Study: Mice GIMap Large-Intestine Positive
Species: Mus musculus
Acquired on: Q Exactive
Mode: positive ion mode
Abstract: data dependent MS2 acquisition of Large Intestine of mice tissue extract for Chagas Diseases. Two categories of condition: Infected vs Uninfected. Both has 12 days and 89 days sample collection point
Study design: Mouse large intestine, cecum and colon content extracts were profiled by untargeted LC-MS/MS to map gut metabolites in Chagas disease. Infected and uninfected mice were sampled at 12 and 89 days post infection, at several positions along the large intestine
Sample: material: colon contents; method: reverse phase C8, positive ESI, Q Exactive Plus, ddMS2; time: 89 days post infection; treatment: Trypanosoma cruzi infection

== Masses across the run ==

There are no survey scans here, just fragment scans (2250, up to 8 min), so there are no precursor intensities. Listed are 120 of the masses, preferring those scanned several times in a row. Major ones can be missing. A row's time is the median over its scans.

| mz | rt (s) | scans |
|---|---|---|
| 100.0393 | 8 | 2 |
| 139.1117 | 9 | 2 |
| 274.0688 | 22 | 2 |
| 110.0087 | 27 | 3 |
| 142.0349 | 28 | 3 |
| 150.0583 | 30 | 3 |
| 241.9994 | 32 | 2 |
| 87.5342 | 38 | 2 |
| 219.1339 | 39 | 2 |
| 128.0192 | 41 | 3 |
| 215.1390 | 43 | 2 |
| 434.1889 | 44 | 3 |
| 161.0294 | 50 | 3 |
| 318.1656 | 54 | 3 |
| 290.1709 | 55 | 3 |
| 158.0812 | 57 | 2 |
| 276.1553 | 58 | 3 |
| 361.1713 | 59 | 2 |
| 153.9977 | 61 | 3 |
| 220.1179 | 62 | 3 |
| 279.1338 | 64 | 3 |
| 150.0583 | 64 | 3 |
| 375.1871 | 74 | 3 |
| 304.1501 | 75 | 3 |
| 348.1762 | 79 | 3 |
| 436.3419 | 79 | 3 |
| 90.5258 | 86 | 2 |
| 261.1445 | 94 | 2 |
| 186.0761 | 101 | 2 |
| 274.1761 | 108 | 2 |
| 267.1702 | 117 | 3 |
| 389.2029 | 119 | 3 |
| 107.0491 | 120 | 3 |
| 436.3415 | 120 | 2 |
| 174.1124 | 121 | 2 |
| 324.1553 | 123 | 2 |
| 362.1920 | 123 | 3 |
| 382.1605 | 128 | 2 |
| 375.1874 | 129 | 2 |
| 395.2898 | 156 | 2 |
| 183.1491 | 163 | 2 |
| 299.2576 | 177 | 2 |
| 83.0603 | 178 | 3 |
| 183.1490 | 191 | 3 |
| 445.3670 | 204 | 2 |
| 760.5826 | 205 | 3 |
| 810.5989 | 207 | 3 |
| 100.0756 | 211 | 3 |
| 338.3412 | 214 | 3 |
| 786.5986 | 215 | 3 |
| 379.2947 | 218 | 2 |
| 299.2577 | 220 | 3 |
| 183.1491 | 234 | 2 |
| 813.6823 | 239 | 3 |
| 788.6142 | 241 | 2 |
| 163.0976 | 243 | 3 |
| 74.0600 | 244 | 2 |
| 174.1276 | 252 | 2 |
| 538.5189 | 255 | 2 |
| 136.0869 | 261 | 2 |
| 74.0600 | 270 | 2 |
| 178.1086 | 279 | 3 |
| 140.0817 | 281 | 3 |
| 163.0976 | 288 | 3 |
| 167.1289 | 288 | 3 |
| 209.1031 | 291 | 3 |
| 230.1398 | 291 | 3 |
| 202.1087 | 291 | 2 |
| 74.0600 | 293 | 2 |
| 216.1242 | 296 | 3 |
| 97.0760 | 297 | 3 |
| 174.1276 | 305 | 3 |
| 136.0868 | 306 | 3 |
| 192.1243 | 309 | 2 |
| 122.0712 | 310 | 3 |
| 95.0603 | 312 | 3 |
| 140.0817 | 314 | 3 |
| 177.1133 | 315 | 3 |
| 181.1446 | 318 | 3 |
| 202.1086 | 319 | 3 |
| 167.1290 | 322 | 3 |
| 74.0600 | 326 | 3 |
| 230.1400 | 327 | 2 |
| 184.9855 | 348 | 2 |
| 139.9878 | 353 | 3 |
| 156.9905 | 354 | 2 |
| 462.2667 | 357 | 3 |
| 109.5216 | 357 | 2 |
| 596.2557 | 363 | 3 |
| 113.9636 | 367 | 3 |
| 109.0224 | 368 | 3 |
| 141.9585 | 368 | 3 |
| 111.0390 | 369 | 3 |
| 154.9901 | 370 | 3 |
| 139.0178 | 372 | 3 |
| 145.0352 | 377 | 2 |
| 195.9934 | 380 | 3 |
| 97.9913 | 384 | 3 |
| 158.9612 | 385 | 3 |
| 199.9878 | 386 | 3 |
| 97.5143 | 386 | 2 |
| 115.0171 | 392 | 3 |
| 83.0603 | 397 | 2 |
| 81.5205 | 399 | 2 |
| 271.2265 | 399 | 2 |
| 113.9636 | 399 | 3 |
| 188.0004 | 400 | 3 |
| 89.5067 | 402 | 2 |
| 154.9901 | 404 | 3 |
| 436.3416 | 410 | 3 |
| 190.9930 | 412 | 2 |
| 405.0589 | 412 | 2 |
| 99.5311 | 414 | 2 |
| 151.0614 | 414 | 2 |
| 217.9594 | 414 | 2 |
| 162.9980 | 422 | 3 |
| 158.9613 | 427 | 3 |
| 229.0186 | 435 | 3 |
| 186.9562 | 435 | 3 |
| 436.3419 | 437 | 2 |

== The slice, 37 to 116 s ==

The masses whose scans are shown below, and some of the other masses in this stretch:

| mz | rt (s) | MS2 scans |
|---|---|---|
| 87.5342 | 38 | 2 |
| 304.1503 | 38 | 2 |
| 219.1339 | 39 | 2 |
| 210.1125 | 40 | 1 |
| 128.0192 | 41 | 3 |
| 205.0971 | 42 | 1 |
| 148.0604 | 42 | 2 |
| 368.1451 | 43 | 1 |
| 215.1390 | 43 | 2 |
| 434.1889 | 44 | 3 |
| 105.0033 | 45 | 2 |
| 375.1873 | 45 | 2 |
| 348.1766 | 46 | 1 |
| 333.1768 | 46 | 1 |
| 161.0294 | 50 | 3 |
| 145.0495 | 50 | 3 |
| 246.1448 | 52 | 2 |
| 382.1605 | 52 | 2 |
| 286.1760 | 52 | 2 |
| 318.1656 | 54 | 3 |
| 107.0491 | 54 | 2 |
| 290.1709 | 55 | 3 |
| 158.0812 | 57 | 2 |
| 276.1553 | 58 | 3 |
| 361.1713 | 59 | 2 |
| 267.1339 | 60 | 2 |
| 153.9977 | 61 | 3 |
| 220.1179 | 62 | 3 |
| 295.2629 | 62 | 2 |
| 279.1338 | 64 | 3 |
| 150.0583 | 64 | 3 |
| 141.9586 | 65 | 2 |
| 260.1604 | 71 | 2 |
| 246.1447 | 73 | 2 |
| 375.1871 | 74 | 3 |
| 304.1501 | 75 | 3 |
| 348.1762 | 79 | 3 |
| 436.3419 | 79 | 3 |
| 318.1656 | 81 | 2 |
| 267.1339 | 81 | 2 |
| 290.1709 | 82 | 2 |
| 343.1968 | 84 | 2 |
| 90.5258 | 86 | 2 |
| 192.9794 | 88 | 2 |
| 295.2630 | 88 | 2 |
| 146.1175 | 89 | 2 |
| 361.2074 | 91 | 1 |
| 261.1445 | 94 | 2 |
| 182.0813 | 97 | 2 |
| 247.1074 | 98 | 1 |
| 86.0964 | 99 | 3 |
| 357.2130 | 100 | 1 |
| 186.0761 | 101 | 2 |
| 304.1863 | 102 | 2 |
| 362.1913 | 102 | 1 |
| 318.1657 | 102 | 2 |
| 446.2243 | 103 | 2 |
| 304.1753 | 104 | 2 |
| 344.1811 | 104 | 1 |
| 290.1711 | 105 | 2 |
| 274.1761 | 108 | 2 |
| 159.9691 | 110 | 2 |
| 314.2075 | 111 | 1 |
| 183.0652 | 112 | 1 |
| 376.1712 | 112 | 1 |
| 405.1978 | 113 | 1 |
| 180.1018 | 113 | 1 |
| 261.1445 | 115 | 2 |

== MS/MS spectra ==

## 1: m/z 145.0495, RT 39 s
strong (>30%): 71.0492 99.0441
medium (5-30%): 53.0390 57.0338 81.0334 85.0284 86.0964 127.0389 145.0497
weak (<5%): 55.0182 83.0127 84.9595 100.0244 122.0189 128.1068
The ion is C6H9O4+.
Assigned peaks: 145.0497 = C6H9O4+ (precursor) | 127.0389 = C6H7O3+ | 99.0441 = C5H7O2+ | 85.0284 = C4H5O2+ | 81.0334 = C5H5O+ | 71.0492 = C4H7O+ | 57.0338 = C3H5O+ | 55.0182 = C3H3O+ | 53.0390 = C4H5+

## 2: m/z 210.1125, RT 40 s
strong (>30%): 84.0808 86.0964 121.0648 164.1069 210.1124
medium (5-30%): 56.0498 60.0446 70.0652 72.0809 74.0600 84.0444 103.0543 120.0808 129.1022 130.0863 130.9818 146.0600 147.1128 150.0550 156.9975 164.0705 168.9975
Ion C11H16NO3+, likely [M+H]+ of C11H15NO3; structure open.
Assigned peaks: 210.1124 = C11H16NO3+ (precursor) | 164.1069 = C10H14NO+ | 164.0705 = C9H10NO2+ | 150.0550 = C8H8NO2+ | 146.0600 = C9H8NO+ | 130.0863 = C6H12NO2+ | 121.0648 = C8H9O+ | 120.0808 = C8H10N+ | 103.0543 = C8H7+ | 86.0964 = C5H12N+ | 84.0808 = C5H10N+ | 84.0444 = C4H6NO+ | 74.0600 = C3H8NO+ | 72.0809 = C4H10N+ | 70.0652 = C4H8N+ | 60.0446 = C2H6NO+ | 56.0498 = C3H6N+

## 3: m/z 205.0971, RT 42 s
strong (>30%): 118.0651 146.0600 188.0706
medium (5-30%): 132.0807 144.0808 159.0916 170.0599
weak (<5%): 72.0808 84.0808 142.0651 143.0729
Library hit: Tryptophan; C11H12N2O2; [M+H]+; NC(Cc1c[nH]c2ccccc12)C(=O)O.
Assigned peaks: 188.0706 = C11H10NO2+ | 170.0599 = C11H8NO+ | 159.0916 = C10H11N2+ tryptophan immonium | 146.0600 = C9H8NO+ | 144.0808 = C10H10N+ | 142.0651 = C10H8N+ | 132.0807 = C9H10N+ | 118.0651 = C8H8N+

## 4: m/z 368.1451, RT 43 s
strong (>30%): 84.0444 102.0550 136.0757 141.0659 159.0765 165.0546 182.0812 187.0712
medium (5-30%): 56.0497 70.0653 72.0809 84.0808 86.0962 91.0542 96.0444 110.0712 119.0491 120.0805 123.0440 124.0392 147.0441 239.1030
Ion C16H22N3O7+, likely [M+H]+ of C16H21N3O7; structure open.
Assigned peaks: 239.1030 = C11H15N2O4+ | 187.0712 = C7H11N2O4+ | 182.0812 = C9H12NO3+ | 165.0546 = C9H9O3+ | 159.0765 = C6H11N2O3+ | 147.0441 = C9H7O2+ | 141.0659 = C6H9N2O2+ | 136.0757 = C8H10NO+ | 124.0392 = C6H6NO2+ | 123.0440 = C7H7O2+ | 120.0805 = C8H10N+ | 119.0491 = C8H7O+ | 110.0712 = C5H8N3+ | 102.0550 = C4H8NO2+ | 96.0444 = C5H6NO+ | 91.0542 = C7H7+ | 86.0962 = C5H12N+ | 84.0808 = C5H10N+ | 84.0444 = C4H6NO+ | 72.0809 = C4H10N+ | 70.0653 = C4H8N+ | 56.0497 = C3H6N+

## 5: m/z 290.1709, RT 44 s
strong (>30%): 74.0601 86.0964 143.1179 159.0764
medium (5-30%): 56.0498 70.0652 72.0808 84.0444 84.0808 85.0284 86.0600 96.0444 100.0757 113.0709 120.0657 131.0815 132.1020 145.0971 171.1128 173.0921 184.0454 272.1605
Ion C12H24N3O5+, likely [M+H]+ of C12H23N3O5; structure open.
Assigned peaks: 272.1605 = C12H22N3O4+ | 173.0921 = C7H13N2O3+ | 171.1128 = C8H15N2O2+ | 159.0764 = C6H11N2O3+ | 145.0971 = C6H13N2O2+ | 143.1179 = C7H15N2O+ | 132.1020 = C6H14NO2+ | 131.0815 = C5H11N2O2+ | 120.0657 = C4H10NO3+ | 113.0709 = C5H9N2O+ | 100.0757 = C5H10NO+ | 96.0444 = C5H6NO+ | 86.0964 = C5H12N+ | 86.0600 = C4H8NO+ | 85.0284 = C4H5O2+ | 84.0808 = C5H10N+ | 84.0444 = C4H6NO+ | 74.0601 = C3H8NO+ | 72.0808 = C4H10N+ | 70.0652 = C4H8N+ | 56.0498 = C3H6N+
Ranked candidates for C12H23N3O5 [M+H]+: Gly-Thr-Ile, CCC(C)C(NC(=O)C(NC(=O)CN)C(C)O)C(=O)O: 0.08 | Ser-Ala-Ile, CCC(C)C(NC(=O)C(C)NC(=O)C(N)CO)C(=O)O: 0.04 | Gly-Ile-Thr, CCC(C)C(NC(=O)CN)C(=O)NC(C(=O)O)C(C)O: 0.04 | something else: 0.84

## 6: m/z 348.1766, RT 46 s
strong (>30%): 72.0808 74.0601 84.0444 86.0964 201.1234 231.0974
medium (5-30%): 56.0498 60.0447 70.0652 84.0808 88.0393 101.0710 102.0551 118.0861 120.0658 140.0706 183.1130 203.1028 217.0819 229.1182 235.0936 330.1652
Ion C14H26N3O7+, likely [M+H]+ of C14H25N3O7; structure open.
Assigned peaks: 330.1652 = C14H24N3O6+ | 231.0974 = C9H15N2O5+ | 229.1182 = C10H17N2O4+ | 217.0819 = C8H13N2O5+ | 203.1028 = C8H15N2O4+ | 201.1234 = C9H17N2O3+ | 183.1130 = C9H15N2O2+ | 140.0706 = C7H10NO2+ | 120.0658 = C4H10NO3+ | 118.0861 = C5H12NO2+ | 102.0551 = C4H8NO2+ | 101.0710 = C4H9N2O+ | 88.0393 = C3H6NO2+ | 86.0964 = C5H12N+ | 84.0808 = C5H10N+ | 84.0444 = C4H6NO+ | 74.0601 = C3H8NO+ | 72.0808 = C4H10N+ | 70.0652 = C4H8N+ | 60.0447 = C2H6NO+ | 56.0498 = C3H6N+

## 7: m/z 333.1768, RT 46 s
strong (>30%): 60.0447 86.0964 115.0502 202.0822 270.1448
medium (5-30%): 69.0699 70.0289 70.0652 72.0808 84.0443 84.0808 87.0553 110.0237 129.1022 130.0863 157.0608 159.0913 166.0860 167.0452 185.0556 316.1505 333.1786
Ion C13H25N4O6+, likely [M+H]+ of C13H24N4O6; structure open. Class: Polypeptides.
Assigned peaks: 333.1786 = C13H25N4O6+ (precursor) | 316.1505 = C13H22N3O6+ | 270.1448 = C12H20N3O4+ | 202.0822 = C7H12N3O4+ | 185.0556 = C7H9N2O4+ | 167.0452 = C7H7N2O3+ | 166.0860 = C9H12NO2+ | 159.0913 = C10H11N2+ | 157.0608 = C6H9N2O3+ | 130.0863 = C6H12NO2+ | 129.1022 = C6H13N2O+ | 115.0502 = C4H7N2O2+ | 110.0237 = C5H4NO2+ | 87.0553 = C3H7N2O+ | 86.0964 = C5H12N+ | 84.0808 = C5H10N+ | 84.0443 = C4H6NO+ | 72.0808 = C4H10N+ | 70.0652 = C4H8N+ | 70.0289 = C3H4NO+ | 69.0699 = C5H9+ | 60.0447 = C2H6NO+
Ranked candidates for C13H24N4O6 [M+H]+: CCC(C)C(NC(=O)CNC(=O)CNC(=O)C(N)CO)C(=O)O (in silico): 0.07 | CC(C)CC(NC(=O)CNC(=O)CNC(=O)C(N)CO)C(=O)O (in silico): 0.06 | Ser-Asn-Ile, CCC(C)C(NC(=O)C(CC(N)=O)NC(=O)C(N)CO)C(=O)O: 0.04 | Ser-Asn-Leu, CC(C)CC(NC(=O)C(CC(N)=O)NC(=O)C(N)CO)C(=O)O: 0.04 | something else: 0.79

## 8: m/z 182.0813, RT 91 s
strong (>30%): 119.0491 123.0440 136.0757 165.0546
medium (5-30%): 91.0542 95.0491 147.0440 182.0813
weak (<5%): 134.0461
[M+H]+ of Tyrosine (C9H11NO3); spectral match. NC(Cc1ccc(O)cc1)C(=O)O. Belongs to Organic acids and derivatives > Carboxylic acids and derivatives.
Assigned peaks: 182.0813 = C9H12NO3+ (precursor) | 165.0546 = C9H9O3+ | 147.0440 = C9H7O2+ | 136.0757 = C8H10NO+ | 123.0440 = C7H7O2+ | 119.0491 = C8H7O+ | 95.0491 = C6H7O+ | 91.0542 = C7H7+

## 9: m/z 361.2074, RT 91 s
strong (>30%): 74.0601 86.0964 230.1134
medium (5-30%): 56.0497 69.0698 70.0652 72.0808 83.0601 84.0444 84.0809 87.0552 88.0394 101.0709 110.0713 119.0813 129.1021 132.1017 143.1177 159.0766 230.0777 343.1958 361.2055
Ion C15H29N4O6+, likely [M+H]+ of C15H28N4O6; structure open.
Assigned peaks: 361.2055 = C15H29N4O6+ (precursor) | 230.1134 = C9H16N3O4+ | 230.0777 = C8H12N3O5+ | 159.0766 = C6H11N2O3+ | 143.1177 = C7H15N2O+ | 132.1017 = C6H14NO2+ | 129.1021 = C6H13N2O+ | 119.0813 = C4H11N2O2+ | 110.0713 = C5H8N3+ | 101.0709 = C4H9N2O+ | 88.0394 = C3H6NO2+ | 87.0552 = C3H7N2O+ | 86.0964 = C5H12N+ | 84.0809 = C5H10N+ | 84.0444 = C4H6NO+ | 83.0601 = C4H7N2+ | 74.0601 = C3H8NO+ | 72.0808 = C4H10N+ | 70.0652 = C4H8N+ | 69.0698 = C5H9+ | 56.0497 = C3H6N+

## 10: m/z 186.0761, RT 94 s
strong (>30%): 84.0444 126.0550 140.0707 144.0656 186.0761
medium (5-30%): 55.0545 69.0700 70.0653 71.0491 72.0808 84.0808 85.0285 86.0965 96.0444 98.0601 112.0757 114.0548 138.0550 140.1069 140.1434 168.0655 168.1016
The ion is C8H12NO4+.
Assigned peaks: 186.0761 = C8H12NO4+ (precursor) | 168.0655 = C8H10NO3+ | 144.0656 = C6H10NO3+ | 140.0707 = C7H10NO2+ | 138.0550 = C7H8NO2+ | 126.0550 = C6H8NO2+ | 114.0548 = C5H8NO2+ | 112.0757 = C6H10NO+ | 98.0601 = C5H8NO+ | 96.0444 = C5H6NO+ | 86.0965 = C5H12N+ | 85.0285 = C4H5O2+ | 84.0808 = C5H10N+ | 84.0444 = C4H6NO+ | 72.0808 = C4H10N+ | 71.0491 = C4H7O+ | 70.0653 = C4H8N+ | 69.0700 = C5H9+ | 55.0545 = C4H7+
Ranked candidates: CC(=O)NC1C2OCC(O2)C(O)C1O as [M+H-H2O]+: 0.08 | N-Acetyl-D-Mannosamine, CC(=O)NC(C=O)C(O)C(O)C(O)CO as [M+H-2H2O]+: 0.03 | something else: 0.89

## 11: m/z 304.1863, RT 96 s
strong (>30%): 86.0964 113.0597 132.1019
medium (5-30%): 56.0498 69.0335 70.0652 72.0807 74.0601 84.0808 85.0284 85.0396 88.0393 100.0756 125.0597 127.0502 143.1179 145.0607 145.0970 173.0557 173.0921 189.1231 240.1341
Ion C13H26N3O5+, likely [M+H]+ of C13H25N3O5; structure open.
Assigned peaks: 240.1341 = C11H18N3O3+ | 189.1231 = C8H17N2O3+ | 173.0921 = C7H13N2O3+ | 173.0557 = C6H9N2O4+ | 145.0970 = C6H13N2O2+ | 145.0607 = C5H9N2O3+ | 143.1179 = C7H15N2O+ | 132.1019 = C6H14NO2+ | 127.0502 = C5H7N2O2+ | 125.0597 = C7H9O2+ | 113.0597 = C6H9O2+ | 100.0756 = C5H10NO+ | 88.0393 = C3H6NO2+ | 86.0964 = C5H12N+ | 85.0396 = C3H5N2O+ | 85.0284 = C4H5O2+ | 84.0808 = C5H10N+ | 74.0601 = C3H8NO+ | 72.0807 = C4H10N+ | 70.0652 = C4H8N+ | 69.0335 = C4H5O+ | 56.0498 = C3H6N+
Ranked candidates for C13H25N3O5 [M+H]+: Thr-Ala-Ile, CCC(C)C(NC(=O)C(C)NC(=O)C(N)C(C)O)C(=O)O: 0.23 | Ala-Thr-Ile, CCC(C)C(NC(=O)C(NC(=O)C(C)N)C(C)O)C(=O)O: 0.03 | something else: 0.74

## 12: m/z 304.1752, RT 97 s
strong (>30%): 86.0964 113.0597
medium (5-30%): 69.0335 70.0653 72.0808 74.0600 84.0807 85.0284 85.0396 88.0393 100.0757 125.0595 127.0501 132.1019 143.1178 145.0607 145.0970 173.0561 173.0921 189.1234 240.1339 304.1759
The ion is C14H26NO6+.
Assigned peaks: 304.1759 = C14H26NO6+ (precursor) | 125.0595 = C7H9O2+ | 113.0597 = C6H9O2+ | 85.0284 = C4H5O2+ | 69.0335 = C4H5O+

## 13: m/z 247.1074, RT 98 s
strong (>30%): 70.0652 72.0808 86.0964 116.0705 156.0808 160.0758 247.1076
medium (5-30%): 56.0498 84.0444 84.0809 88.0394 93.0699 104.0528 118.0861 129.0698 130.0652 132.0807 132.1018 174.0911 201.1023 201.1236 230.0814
The ion is C13H15N2O3+.
Assigned peaks: 247.1076 = C13H15N2O3+ (precursor) | 230.0814 = C13H12NO3+ | 201.1023 = C12H13N2O+ | 174.0911 = C11H12NO+ | 160.0758 = C10H10NO+ | 156.0808 = C11H10N+ | 132.0807 = C9H10N+ | 130.0652 = C9H8N+ | 129.0698 = C10H9+ | 116.0705 = C5H10NO2+ | 93.0699 = C7H9+ | 88.0394 = C3H6NO2+ | 84.0809 = C5H10N+ | 84.0444 = C4H6NO+ | 72.0808 = C4H10N+ | 70.0652 = C4H8N+ | 56.0498 = C3H6N+

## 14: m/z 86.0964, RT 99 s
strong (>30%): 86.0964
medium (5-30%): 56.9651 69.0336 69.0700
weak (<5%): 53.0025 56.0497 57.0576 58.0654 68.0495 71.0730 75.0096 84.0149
The ion is C5H12N+. Possibly formed in the source.
Assigned peaks: 86.0964 = C5H12N+ (precursor) | 69.0700 = C5H9+ | 58.0654 = C3H8N+ | 56.0497 = C3H6N+

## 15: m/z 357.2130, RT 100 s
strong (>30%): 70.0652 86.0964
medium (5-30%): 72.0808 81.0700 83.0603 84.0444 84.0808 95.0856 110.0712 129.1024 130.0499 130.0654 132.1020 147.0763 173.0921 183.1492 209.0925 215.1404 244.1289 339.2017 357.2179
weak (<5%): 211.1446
Ion C16H29N4O5+, likely [M+H]+ of C16H28N4O5; structure open.
Assigned peaks: 339.2017 = C16H27N4O4+ | 244.1289 = C10H18N3O4+ | 211.1446 = C11H19N2O2+ | 209.0925 = C10H13N2O3+ | 183.1492 = C10H19N2O+ | 173.0921 = C7H13N2O3+ | 147.0763 = C5H11N2O3+ | 132.1020 = C6H14NO2+ | 130.0654 = C9H8N+ | 130.0499 = C5H8NO3+ | 129.1024 = C6H13N2O+ | 110.0712 = C5H8N3+ | 95.0856 = C7H11+ | 86.0964 = C5H12N+ | 84.0808 = C5H10N+ | 84.0444 = C4H6NO+ | 83.0603 = C4H7N2+ | 81.0700 = C6H9+ | 72.0808 = C4H10N+ | 70.0652 = C4H8N+
Ranked candidates for C16H28N4O5 [M+H]+: Gln-Pro-Ile, CCC(C)C(NC(=O)C1CCCN1C(=O)C(N)CCC(N)=O)C(=O)O: 0.11 | Gln-Ile-Pro, CCC(C)C(NC(=O)C(N)CCC(N)=O)C(=O)N1CCCC1C(=O)O: 0.06 | something else: 0.83

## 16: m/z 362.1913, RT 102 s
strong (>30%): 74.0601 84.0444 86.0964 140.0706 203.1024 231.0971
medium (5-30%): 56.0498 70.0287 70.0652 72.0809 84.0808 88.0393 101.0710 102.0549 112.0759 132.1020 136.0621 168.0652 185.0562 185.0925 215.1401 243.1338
[M+H]+ of C15H27N3O7; a weak lead is Ile-Glu-Thr, CCC(C)C(N)C(=O)NC(CCC(=O)O)C(=O)NC(C(=O)O)C(C)O or something close to it. Class: Polypeptides.
Assigned peaks: 243.1338 = C11H19N2O4+ | 231.0971 = C9H15N2O5+ | 203.1024 = C8H15N2O4+ | 185.0925 = C8H13N2O3+ | 185.0562 = C7H9N2O4+ | 168.0652 = C8H10NO3+ | 140.0706 = C7H10NO2+ | 136.0621 = C7H8N2O+• | 132.1020 = C6H14NO2+ | 112.0759 = C6H10NO+ | 102.0549 = C4H8NO2+ | 101.0710 = C4H9N2O+ | 88.0393 = C3H6NO2+ | 86.0964 = C5H12N+ | 84.0808 = C5H10N+ | 84.0444 = C4H6NO+ | 74.0601 = C3H8NO+ | 72.0809 = C4H10N+ | 70.0652 = C4H8N+ | 70.0287 = C3H4NO+ | 56.0498 = C3H6N+
Ranked candidates for C15H27N3O7 [M+H]+: Ile-Glu-Thr, CCC(C)C(N)C(=O)NC(CCC(=O)O)C(=O)NC(C(=O)O)C(C)O: 0.42 | Leu-Glu-Thr, CC(C)CC(N)C(=O)NC(CCC(=O)O)C(=O)NC(C(=O)O)C(C)O: 0.07 | something else: 0.51

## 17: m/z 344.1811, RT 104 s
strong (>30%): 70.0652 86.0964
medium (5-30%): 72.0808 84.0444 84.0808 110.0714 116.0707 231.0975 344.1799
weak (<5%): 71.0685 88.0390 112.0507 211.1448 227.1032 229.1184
Appears at about the same time as scan 16, and together they fit one molecule, C15H27N3O7, as [M+H]+ there and [M+H-H2O]+ here. The ion is then C15H26N3O6+.
Assigned peaks: 344.1799 = C15H26N3O6+ (precursor) | 231.0975 = C9H15N2O5+ | 116.0707 = C5H10NO2+ | 112.0507 = C4H6N3O+ | 110.0714 = C5H8N3+ | 86.0964 = C5H12N+ | 84.0808 = C5H10N+ | 84.0444 = C4H6NO+ | 72.0808 = C4H10N+ | 70.0652 = C4H8N+
Ranked candidates for C15H25N3O6 [M+H]+: Ile-Asp-Pro, CCC(C)C(N)C(=O)NC(CC(=O)O)C(=O)N1CCCC1C(=O)O: 0.49 | Leu-Asp-Pro, CC(C)CC(N)C(=O)NC(CC(=O)O)C(=O)N1CCCC1C(=O)O: 0.11 | something else: 0.40

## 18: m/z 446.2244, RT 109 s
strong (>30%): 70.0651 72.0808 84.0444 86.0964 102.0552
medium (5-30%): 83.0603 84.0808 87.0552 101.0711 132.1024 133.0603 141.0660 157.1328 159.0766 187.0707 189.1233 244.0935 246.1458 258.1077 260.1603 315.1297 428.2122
Ion C18H32N5O8+, likely [M+H]+ of C18H31N5O8; structure open.
Assigned peaks: 428.2122 = C18H30N5O7+ | 315.1297 = C12H19N4O6+ | 260.1603 = C11H22N3O4+ | 258.1077 = C10H16N3O5+ | 244.0935 = C9H14N3O5+ | 189.1233 = C8H17N2O3+ | 187.0707 = C7H11N2O4+ | 159.0766 = C6H11N2O3+ | 157.1328 = C8H17N2O+ | 141.0660 = C6H9N2O2+ | 133.0603 = C4H9N2O3+ | 132.1024 = C6H14NO2+ | 102.0552 = C4H8NO2+ | 101.0711 = C4H9N2O+ | 87.0552 = C3H7N2O+ | 86.0964 = C5H12N+ | 84.0808 = C5H10N+ | 84.0444 = C4H6NO+ | 83.0603 = C4H7N2+ | 72.0808 = C4H10N+ | 70.0651 = C4H8N+

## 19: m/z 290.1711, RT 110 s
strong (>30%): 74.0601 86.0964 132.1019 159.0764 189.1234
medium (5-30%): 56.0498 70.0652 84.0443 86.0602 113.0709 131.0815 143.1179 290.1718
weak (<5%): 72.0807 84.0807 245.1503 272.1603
Ion C12H24N3O5+, likely [M+H]+ of C12H23N3O5; structure open. Class: Carboxylic acids and derivatives.
Assigned peaks: 290.1718 = C12H24N3O5+ (precursor) | 272.1603 = C12H22N3O4+ | 189.1234 = C8H17N2O3+ | 159.0764 = C6H11N2O3+ | 143.1179 = C7H15N2O+ | 132.1019 = C6H14NO2+ | 131.0815 = C5H11N2O2+ | 113.0709 = C5H9N2O+ | 86.0964 = C5H12N+ | 86.0602 = C4H8NO+ | 84.0807 = C5H10N+ | 84.0443 = C4H6NO+ | 74.0601 = C3H8NO+ | 70.0652 = C4H8N+ | 56.0498 = C3H6N+
Ranked candidates for C12H23N3O5 [M+H]+: Thr-Gly-Leu, CC(C)CC(NC(=O)CNC(=O)C(N)C(C)O)C(=O)O: 0.29 | Thr-Gly-Ile, CCC(C)C(NC(=O)CNC(=O)C(N)C(C)O)C(=O)O: 0.13 | something else: 0.58

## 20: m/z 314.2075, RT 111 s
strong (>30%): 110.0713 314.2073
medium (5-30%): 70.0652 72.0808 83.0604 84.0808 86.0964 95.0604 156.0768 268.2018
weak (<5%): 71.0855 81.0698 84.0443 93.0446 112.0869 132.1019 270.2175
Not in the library, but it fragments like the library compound (CCCCCCCCC(=O)NC(Cc1c[nH]cn1)C(=O)O) offset by +18.0106 = +H2O. That gives C15H28N3O4+. Reads as water added: a hydrated form, or a less dehydrated ion of the same compound. The formula is firmer than the structure.
Assigned peaks: 314.2073 = C15H28N3O4+ (precursor) | 270.2175 = C14H28N3O2+ | 268.2018 = C14H26N3O2+ | 156.0768 = C6H10N3O2+ | 112.0869 = C5H10N3+ | 110.0713 = C5H8N3+ | 95.0604 = C5H7N2+ | 93.0446 = C5H5N2+ | 86.0964 = C5H12N+ | 84.0808 = C5H10N+ | 84.0443 = C4H6NO+ | 83.0604 = C4H7N2+ | 81.0698 = C6H9+ | 72.0808 = C4H10N+ | 70.0652 = C4H8N+

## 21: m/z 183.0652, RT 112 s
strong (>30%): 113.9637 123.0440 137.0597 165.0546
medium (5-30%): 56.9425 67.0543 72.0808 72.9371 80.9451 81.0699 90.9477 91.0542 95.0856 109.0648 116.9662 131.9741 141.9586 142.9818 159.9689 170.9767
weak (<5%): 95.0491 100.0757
Ion C9H11O4+, likely [M+H]+ of C9H10O4; structure open.
Assigned peaks: 165.0546 = C9H9O3+ | 137.0597 = C8H9O2+ | 123.0440 = C7H7O2+ | 109.0648 = C7H9O+ | 95.0856 = C7H11+ | 95.0491 = C6H7O+ | 91.0542 = C7H7+ | 81.0699 = C6H9+ | 67.0543 = C5H7+
Ranked candidates for C9H10O4 [M+H]+: 3,5-Dihydroxyphenylpropionoic acid, O=C(O)CCc1cc(O)cc(O)c1: 0.49 | Dictyofuran A, Cc1cc2c(o1)CC(O)C(O)C2=O: 0.04 | something else: 0.47

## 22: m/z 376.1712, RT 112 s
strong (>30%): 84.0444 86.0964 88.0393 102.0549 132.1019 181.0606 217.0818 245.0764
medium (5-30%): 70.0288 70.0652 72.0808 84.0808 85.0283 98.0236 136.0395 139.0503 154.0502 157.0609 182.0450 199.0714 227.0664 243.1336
Ion C15H26N3O8+, likely [M+H]+ of C15H25N3O8; structure open. Class: Polypeptides.
Assigned peaks: 245.0764 = C9H13N2O6+ | 243.1336 = C11H19N2O4+ | 227.0664 = C9H11N2O5+ | 217.0818 = C8H13N2O5+ | 199.0714 = C8H11N2O4+ | 182.0450 = C8H8NO4+ | 181.0606 = C8H9N2O3+ | 157.0609 = C6H9N2O3+ | 154.0502 = C7H8NO3+ | 139.0503 = C6H7N2O2+ | 136.0395 = C7H6NO2+ | 132.1019 = C6H14NO2+ | 102.0549 = C4H8NO2+ | 98.0236 = C4H4NO2+ | 88.0393 = C3H6NO2+ | 86.0964 = C5H12N+ | 85.0283 = C4H5O2+ | 84.0808 = C5H10N+ | 84.0444 = C4H6NO+ | 72.0808 = C4H10N+ | 70.0652 = C4H8N+ | 70.0288 = C3H4NO+
Ranked candidates for C15H25N3O8 [M+H]+: Asp-Glu-Leu, CC(C)CC(NC(=O)C(CCC(=O)O)NC(=O)C(N)CC(=O)O)C(=O)O: 0.10 | Asp-Glu-Ile, CCC(C)C(NC(=O)C(CCC(=O)O)NC(=O)C(N)CC(=O)O)C(=O)O: 0.07 | Glu-Asp-Ile, CCC(C)C(NC(=O)C(CC(=O)O)NC(=O)C(N)CCC(=O)O)C(=O)O: 0.04 | something else: 0.79

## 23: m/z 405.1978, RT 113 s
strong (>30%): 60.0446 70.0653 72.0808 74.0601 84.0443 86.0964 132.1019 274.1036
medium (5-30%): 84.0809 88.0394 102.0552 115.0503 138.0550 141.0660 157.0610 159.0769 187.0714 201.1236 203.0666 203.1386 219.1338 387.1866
Ion C16H29N4O8+, likely [M+H]+ of C16H28N4O8; structure open. Class: Polypeptides.
Assigned peaks: 387.1866 = C16H27N4O7+ | 274.1036 = C10H16N3O6+ | 219.1338 = C9H19N2O4+ | 203.1386 = C9H19N2O3+ | 203.0666 = C7H11N2O5+ | 201.1236 = C9H17N2O3+ | 187.0714 = C7H11N2O4+ | 159.0769 = C6H11N2O3+ | 157.0610 = C6H9N2O3+ | 141.0660 = C6H9N2O2+ | 138.0550 = C7H8NO2+ | 132.1019 = C6H14NO2+ | 115.0503 = C4H7N2O2+ | 102.0552 = C4H8NO2+ | 88.0394 = C3H6NO2+ | 86.0964 = C5H12N+ | 84.0809 = C5H10N+ | 84.0443 = C4H6NO+ | 74.0601 = C3H8NO+ | 72.0808 = C4H10N+ | 70.0653 = C4H8N+ | 60.0446 = C2H6NO+

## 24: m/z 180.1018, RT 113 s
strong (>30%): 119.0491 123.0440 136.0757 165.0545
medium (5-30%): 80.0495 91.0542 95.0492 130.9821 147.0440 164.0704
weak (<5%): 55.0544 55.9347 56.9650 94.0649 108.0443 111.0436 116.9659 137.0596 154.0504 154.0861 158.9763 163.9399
The ion is C10H14NO2+.
Assigned peaks: 164.0704 = C9H10NO2+ | 154.0861 = C8H12NO2+ | 137.0596 = C8H9O2+ | 136.0757 = C8H10NO+ | 123.0440 = C7H7O2+ | 119.0491 = C8H7O+ | 111.0436 = C6H7O2+ | 95.0492 = C6H7O+ | 91.0542 = C7H7+ | 80.0495 = C5H6N+

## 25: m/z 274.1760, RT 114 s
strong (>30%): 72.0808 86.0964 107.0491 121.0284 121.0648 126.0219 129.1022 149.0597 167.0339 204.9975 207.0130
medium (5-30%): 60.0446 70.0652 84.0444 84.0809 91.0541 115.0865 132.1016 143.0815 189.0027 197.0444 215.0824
Ion C12H24N3O4+, likely [M+H]+ of C12H23N3O4; structure open.
Assigned peaks: 149.0597 = C9H9O2+ | 143.0815 = C6H11N2O2+ | 132.1016 = C6H14NO2+ | 129.1022 = C6H13N2O+ | 121.0648 = C8H9O+ | 121.0284 = C7H5O2+ | 115.0865 = C5H11N2O+ | 107.0491 = C7H7O+ | 91.0541 = C7H7+ | 86.0964 = C5H12N+ | 84.0809 = C5H10N+ | 84.0444 = C4H6NO+ | 72.0808 = C4H10N+ | 70.0652 = C4H8N+ | 60.0446 = C2H6NO+

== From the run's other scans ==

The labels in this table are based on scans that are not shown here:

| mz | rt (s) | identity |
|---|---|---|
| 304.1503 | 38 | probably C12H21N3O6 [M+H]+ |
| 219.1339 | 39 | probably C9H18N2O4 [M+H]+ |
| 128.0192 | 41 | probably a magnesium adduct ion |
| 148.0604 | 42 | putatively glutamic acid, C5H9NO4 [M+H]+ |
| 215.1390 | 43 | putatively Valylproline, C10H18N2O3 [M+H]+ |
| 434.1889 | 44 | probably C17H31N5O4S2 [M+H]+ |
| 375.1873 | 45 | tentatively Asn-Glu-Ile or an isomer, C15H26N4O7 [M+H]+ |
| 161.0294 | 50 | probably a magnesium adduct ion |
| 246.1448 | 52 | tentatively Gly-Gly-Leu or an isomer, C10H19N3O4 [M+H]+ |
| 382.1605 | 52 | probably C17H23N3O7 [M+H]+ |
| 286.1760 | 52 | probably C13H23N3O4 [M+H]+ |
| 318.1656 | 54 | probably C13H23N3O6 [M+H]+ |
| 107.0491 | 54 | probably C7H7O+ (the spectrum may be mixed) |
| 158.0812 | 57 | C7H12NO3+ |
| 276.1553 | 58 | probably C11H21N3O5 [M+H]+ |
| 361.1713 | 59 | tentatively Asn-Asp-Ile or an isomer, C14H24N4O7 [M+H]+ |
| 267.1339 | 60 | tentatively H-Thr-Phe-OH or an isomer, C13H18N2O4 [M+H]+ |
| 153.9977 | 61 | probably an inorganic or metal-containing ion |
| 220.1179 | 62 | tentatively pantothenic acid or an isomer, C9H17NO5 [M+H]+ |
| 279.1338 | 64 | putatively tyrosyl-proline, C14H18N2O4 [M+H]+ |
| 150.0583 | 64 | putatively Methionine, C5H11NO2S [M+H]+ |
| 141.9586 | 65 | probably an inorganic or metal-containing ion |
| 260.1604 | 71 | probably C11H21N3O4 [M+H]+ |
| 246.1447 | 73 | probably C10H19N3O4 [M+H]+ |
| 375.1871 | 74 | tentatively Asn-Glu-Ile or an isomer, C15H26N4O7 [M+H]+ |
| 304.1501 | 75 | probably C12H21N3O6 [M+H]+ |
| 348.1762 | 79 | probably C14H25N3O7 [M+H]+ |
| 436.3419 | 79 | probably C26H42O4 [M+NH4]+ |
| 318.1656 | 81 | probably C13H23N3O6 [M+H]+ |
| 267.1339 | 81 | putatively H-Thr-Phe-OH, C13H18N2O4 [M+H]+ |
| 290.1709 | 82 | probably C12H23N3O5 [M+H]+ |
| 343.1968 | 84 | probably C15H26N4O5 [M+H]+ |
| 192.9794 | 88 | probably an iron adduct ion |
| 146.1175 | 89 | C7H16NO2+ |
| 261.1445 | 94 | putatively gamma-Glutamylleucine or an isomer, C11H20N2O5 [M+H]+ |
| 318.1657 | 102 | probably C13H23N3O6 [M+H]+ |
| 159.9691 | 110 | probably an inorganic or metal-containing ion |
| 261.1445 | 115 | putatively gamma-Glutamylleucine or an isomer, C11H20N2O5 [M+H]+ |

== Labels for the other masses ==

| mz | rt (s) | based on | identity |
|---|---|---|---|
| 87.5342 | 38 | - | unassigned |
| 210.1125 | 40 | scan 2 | probably C11H15NO3 [M+H]+ |
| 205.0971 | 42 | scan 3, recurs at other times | putatively Tryptophan, C11H12N2O2 [M+H]+ (perhaps background, or a peak's tail) |
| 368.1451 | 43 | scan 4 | probably C16H21N3O7 [M+H]+ |
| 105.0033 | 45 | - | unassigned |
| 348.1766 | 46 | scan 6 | probably C14H25N3O7 [M+H]+ |
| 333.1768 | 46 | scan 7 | probably C13H24N4O6 [M+H]+ |
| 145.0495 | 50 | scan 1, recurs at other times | C6H9O4+ (perhaps background, or a peak's tail) |
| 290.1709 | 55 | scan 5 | probably C12H23N3O5 [M+H]+ |
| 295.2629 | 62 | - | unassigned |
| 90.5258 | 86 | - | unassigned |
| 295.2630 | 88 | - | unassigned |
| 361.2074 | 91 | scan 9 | probably C15H28N4O6 [M+H]+ |
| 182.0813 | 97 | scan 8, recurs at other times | putatively Tyrosine, C9H11NO3 [M+H]+ (perhaps background, or a peak's tail) |
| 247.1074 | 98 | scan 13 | C13H15N2O3+ |
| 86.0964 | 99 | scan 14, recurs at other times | C5H12N+ (perhaps background, or a peak's tail) |
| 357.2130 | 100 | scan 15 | probably C16H28N4O5 [M+H]+ |
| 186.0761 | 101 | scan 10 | C8H12NO4+ |
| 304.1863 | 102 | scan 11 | probably C13H25N3O5 [M+H]+ |
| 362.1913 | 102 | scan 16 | tentatively Ile-Glu-Thr or an isomer, C15H27N3O7 [M+H]+ |
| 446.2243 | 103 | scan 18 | probably C18H31N5O8 [M+H]+ |
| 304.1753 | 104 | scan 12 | C14H26NO6+ |
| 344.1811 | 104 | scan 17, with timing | probably [M+H-H2O]+ of the molecule that gives 362.1913 (tentatively Ile-Glu-Thr or an isomer) |
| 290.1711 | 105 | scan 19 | probably C12H23N3O5 [M+H]+ |
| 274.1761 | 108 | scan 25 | probably C12H23N3O4 [M+H]+ |
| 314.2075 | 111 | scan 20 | C15H28N3O4+ |
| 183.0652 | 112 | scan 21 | probably C9H10O4 [M+H]+ |
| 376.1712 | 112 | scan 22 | probably C15H25N3O8 [M+H]+ |
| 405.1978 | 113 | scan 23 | probably C16H28N4O8 [M+H]+ |
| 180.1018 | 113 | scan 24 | C10H14NO2+ |

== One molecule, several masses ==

- At 102 s, 2 masses probably come from one molecule, tentatively Ile-Glu-Thr or an isomer (C15H27N3O7): 362.1913 [M+H]+ and 344.1811 [M+H-H2O]+.